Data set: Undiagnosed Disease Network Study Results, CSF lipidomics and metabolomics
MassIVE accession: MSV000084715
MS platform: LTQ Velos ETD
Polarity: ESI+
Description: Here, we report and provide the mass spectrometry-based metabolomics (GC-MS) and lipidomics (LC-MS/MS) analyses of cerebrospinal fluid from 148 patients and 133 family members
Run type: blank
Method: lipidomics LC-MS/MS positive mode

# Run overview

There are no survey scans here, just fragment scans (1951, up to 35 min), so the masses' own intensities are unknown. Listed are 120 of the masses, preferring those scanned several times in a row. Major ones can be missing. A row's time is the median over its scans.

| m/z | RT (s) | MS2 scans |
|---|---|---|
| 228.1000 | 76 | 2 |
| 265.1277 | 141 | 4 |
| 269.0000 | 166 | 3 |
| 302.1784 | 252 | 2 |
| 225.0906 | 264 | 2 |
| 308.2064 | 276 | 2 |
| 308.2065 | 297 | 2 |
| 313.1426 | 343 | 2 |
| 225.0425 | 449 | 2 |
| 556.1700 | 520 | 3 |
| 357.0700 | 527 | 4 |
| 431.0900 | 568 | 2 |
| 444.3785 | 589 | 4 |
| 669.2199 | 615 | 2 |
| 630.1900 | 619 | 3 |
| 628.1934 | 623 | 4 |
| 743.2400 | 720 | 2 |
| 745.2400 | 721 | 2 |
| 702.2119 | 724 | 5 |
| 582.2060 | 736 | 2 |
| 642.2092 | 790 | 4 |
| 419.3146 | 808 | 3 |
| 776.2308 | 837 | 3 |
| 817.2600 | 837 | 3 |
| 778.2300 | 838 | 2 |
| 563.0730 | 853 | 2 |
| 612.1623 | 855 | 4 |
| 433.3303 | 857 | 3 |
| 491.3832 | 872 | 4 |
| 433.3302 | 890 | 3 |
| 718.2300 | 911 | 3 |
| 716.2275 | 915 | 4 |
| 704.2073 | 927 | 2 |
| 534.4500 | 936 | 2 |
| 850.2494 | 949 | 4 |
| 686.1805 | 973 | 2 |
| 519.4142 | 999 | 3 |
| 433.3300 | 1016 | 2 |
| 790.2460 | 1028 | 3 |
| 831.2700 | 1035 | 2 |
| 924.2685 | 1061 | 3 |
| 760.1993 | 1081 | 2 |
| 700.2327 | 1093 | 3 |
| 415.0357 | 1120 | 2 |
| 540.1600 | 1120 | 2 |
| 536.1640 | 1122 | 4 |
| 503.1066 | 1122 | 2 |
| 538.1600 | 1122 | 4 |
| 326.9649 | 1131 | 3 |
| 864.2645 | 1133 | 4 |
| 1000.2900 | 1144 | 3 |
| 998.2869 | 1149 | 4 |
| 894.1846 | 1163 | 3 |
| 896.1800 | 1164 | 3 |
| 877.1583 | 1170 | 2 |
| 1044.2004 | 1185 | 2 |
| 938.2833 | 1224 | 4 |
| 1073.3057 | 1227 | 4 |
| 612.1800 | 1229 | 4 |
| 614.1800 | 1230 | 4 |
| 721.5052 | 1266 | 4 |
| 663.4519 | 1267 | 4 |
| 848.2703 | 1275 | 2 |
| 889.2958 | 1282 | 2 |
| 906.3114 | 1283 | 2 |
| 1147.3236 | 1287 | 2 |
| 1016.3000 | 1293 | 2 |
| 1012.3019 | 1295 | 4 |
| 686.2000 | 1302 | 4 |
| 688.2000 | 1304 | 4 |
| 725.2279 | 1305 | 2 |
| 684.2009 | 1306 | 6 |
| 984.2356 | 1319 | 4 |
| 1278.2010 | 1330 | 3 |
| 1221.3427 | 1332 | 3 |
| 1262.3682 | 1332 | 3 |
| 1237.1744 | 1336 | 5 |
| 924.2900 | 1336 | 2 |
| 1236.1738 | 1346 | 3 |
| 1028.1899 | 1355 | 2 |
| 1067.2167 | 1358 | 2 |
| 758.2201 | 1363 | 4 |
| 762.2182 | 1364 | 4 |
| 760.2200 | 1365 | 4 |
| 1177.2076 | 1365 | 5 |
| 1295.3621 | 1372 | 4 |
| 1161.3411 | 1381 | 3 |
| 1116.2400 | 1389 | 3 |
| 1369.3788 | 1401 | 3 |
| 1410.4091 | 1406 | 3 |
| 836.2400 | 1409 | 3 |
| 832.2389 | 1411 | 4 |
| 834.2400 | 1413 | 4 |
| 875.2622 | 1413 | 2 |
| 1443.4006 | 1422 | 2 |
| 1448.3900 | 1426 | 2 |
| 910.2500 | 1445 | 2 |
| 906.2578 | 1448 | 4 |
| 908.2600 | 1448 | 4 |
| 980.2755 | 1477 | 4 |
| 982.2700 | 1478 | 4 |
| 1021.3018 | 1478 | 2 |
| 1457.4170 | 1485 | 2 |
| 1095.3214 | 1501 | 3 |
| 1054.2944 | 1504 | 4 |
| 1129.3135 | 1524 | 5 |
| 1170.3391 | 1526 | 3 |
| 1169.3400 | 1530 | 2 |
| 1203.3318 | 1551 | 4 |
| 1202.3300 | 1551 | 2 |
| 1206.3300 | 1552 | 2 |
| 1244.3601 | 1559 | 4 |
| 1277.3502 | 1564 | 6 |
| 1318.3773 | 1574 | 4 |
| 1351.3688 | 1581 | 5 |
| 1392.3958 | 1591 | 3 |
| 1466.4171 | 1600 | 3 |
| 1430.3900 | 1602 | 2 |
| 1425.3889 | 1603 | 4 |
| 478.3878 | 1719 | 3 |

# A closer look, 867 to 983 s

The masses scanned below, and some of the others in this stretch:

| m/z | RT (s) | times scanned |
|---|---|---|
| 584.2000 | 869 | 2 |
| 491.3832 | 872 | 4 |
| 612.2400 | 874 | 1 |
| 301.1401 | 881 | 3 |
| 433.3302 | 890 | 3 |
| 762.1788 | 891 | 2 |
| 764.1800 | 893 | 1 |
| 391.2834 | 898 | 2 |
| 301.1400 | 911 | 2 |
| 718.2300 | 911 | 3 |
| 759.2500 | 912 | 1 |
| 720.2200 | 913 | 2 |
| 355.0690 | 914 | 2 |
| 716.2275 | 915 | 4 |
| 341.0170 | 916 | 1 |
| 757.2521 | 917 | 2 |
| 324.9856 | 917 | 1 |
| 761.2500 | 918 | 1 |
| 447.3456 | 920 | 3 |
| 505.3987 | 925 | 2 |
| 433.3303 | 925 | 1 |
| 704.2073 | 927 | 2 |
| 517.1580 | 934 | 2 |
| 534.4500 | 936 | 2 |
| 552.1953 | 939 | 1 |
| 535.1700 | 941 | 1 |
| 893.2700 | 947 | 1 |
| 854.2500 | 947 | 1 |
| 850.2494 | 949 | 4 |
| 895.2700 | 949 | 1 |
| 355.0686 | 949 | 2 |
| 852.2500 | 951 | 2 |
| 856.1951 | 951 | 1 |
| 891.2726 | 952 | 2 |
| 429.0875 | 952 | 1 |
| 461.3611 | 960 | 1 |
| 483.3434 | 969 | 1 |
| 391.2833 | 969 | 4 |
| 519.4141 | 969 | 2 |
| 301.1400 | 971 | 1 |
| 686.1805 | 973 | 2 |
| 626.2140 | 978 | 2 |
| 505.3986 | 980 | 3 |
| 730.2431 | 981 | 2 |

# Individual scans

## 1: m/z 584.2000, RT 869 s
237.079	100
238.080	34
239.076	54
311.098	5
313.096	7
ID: Ranked ion formulas (unconfirmed): C26H34NO14+, score 0.25. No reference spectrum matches.

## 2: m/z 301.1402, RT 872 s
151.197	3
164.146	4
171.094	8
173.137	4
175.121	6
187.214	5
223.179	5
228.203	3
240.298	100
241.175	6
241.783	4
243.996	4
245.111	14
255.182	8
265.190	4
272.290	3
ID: Tentative composition C16H22NaO4+. This scan alone may not settle the call.

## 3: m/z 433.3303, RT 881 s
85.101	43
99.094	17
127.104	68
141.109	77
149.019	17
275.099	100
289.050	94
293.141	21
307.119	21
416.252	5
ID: Tentative composition C27H45O4+. This scan alone may not settle the call. Much of the strong signal is not assigned to this ion.

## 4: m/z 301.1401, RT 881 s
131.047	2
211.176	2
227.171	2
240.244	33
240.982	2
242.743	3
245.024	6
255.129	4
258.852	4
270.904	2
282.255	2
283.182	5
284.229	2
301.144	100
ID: Tentative composition C16H22NaO4+. This scan alone may not settle the call.

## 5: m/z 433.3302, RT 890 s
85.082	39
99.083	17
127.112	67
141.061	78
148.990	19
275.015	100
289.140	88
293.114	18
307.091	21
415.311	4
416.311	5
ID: Tentative composition C27H45O4+. This scan alone may not settle the call. Much of the strong signal is not assigned to this ion.

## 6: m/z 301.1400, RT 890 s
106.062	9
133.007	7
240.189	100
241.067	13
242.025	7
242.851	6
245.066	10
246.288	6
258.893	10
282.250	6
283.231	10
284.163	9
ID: The ion is C16H22NaO4+. Another ion of the same compound would help confirm this.

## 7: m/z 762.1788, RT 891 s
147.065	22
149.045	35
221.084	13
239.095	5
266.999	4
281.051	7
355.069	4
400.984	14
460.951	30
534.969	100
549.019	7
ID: Likely siloxane background ion. This scan alone may not settle the call. (p = 0.93)

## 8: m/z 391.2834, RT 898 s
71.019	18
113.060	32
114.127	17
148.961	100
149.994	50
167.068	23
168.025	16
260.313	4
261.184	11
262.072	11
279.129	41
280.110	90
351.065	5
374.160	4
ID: The ion is C24H39O4+. This scan alone may not settle the call. Much of the strong signal is not assigned to this ion.

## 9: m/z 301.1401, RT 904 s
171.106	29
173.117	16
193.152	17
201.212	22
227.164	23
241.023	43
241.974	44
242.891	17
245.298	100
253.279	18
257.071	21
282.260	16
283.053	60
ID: Tentative composition C16H22NaO4+. This scan alone may not settle the call.

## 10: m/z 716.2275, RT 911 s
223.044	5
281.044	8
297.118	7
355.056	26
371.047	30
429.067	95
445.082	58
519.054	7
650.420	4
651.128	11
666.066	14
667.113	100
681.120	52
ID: Likely siloxane background ion. This scan alone may not settle the call. (p = 0.93)

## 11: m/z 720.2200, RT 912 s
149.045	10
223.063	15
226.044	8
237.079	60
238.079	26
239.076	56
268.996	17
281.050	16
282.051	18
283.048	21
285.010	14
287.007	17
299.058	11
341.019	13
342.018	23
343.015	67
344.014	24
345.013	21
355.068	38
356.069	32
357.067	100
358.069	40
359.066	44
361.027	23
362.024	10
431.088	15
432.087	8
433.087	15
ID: Ranked ion formulas (unconfirmed): C26H42NO22+, score 0.35. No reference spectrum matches.

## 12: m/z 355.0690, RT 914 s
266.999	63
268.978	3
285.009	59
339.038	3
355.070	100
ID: Likely siloxane background ion. (p = 0.95)

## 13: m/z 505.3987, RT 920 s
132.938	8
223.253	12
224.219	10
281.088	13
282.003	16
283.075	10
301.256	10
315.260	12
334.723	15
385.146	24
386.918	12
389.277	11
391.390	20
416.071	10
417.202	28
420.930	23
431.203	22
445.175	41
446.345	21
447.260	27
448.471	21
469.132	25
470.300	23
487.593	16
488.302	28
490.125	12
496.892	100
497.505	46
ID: Tentative composition C30H53N2O4+. This scan alone may not settle the call. Much of the strong signal is not assigned to this ion.

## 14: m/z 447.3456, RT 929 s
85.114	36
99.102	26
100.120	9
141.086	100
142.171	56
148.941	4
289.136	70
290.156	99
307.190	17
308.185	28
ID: Tentative composition C28H47O4+. This scan alone may not settle the call. Much of the strong signal is not assigned to this ion.

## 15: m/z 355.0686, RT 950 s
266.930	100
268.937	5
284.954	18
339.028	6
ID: Likely siloxane background ion. This scan alone may not settle the call. (p = 0.93)

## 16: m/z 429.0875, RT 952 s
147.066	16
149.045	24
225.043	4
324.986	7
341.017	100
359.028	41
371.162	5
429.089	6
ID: Likely siloxane background ion. (p = 0.95)

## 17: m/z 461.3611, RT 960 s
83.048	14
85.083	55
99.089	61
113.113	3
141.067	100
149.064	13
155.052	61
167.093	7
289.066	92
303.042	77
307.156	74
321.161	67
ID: The ion is C29H49O4+. This scan alone may not settle the call. Much of the strong signal is not assigned to this ion.

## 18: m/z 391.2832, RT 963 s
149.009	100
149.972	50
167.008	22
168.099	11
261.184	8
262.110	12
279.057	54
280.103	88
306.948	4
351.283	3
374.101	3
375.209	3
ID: Tentative composition C24H39O4+. This scan alone may not settle the call. Much of the strong signal is not assigned to this ion.

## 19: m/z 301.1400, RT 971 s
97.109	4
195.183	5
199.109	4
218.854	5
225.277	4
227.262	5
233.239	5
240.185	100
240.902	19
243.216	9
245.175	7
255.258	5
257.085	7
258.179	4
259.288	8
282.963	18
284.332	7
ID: Tentative composition C16H22NaO4+. This scan alone may not settle the call.

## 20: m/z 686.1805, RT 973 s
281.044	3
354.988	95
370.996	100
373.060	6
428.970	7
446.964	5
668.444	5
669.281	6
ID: Likely siloxane background ion. This scan alone may not settle the call. (p = 0.93)

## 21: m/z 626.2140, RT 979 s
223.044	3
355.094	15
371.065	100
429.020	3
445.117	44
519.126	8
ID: Likely siloxane background ion. This scan alone may not settle the call. (p = 0.93)

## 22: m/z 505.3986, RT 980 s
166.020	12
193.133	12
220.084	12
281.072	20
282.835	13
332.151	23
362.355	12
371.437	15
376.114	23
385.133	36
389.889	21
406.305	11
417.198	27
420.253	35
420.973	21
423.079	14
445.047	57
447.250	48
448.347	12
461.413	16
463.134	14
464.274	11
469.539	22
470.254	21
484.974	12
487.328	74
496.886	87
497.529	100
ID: Tentative composition C30H53N2O4+. This scan alone may not settle the call. Much of the strong signal is not assigned to this ion.

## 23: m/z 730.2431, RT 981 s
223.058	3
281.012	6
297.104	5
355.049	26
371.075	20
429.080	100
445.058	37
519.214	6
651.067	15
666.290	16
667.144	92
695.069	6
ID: Likely siloxane background ion. This scan alone may not settle the call. (p = 0.93)

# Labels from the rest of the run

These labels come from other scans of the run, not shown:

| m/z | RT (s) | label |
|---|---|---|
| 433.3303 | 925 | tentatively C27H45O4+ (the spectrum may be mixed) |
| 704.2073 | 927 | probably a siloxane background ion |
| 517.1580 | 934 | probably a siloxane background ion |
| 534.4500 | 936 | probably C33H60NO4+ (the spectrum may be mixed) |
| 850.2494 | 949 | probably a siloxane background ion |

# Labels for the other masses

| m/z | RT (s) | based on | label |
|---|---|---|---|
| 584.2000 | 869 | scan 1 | no label |
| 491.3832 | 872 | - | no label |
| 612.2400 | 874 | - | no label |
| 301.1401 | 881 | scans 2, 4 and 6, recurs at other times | tentatively C16H22NaO4+ (perhaps background, or a peak's tail) |
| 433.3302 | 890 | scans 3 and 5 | tentatively C27H45O4+ (the spectrum may be mixed) |
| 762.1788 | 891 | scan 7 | probably a siloxane background ion |
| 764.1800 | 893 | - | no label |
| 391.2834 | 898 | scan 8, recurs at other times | probably C24H39O4+ (the spectrum may be mixed) (perhaps background, or a peak's tail) |
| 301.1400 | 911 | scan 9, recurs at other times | tentatively C16H22NaO4+ (perhaps background, or a peak's tail) |
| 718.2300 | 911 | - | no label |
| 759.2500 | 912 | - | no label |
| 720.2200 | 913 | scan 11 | no label |
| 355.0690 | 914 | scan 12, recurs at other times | probably a siloxane background ion (perhaps background, or a peak's tail) |
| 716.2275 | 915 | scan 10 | probably a siloxane background ion |
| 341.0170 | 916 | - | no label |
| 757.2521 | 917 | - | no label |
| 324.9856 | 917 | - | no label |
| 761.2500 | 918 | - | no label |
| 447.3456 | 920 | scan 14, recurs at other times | tentatively C28H47O4+ (the spectrum may be mixed) (perhaps background, or a peak's tail) |
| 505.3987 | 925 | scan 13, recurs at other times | tentatively C30H53N2O4+ (the spectrum may be mixed) (perhaps background, or a peak's tail) |
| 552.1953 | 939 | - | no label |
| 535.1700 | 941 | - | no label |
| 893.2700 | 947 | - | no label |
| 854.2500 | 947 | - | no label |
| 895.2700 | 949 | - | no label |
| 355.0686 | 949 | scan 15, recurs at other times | probably a siloxane background ion (perhaps background, or a peak's tail) |
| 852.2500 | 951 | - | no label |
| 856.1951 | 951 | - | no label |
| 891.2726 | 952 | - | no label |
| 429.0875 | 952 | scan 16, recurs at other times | probably a siloxane background ion (perhaps background, or a peak's tail) |
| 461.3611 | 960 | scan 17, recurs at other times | probably C29H49O4+ (the spectrum may be mixed) (perhaps background, or a peak's tail) |
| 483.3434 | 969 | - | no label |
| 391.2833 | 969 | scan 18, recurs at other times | tentatively C24H39O4+ (the spectrum may be mixed) (perhaps background, or a peak's tail) |
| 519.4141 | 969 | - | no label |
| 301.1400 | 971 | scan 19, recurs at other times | tentatively C16H22NaO4+ (perhaps background, or a peak's tail) |
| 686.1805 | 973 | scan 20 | probably a siloxane background ion |
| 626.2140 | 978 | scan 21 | probably a siloxane background ion |
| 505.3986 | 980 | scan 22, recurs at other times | tentatively C30H53N2O4+ (the spectrum may be mixed) (perhaps background, or a peak's tail) |
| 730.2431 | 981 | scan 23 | probably a siloxane background ion |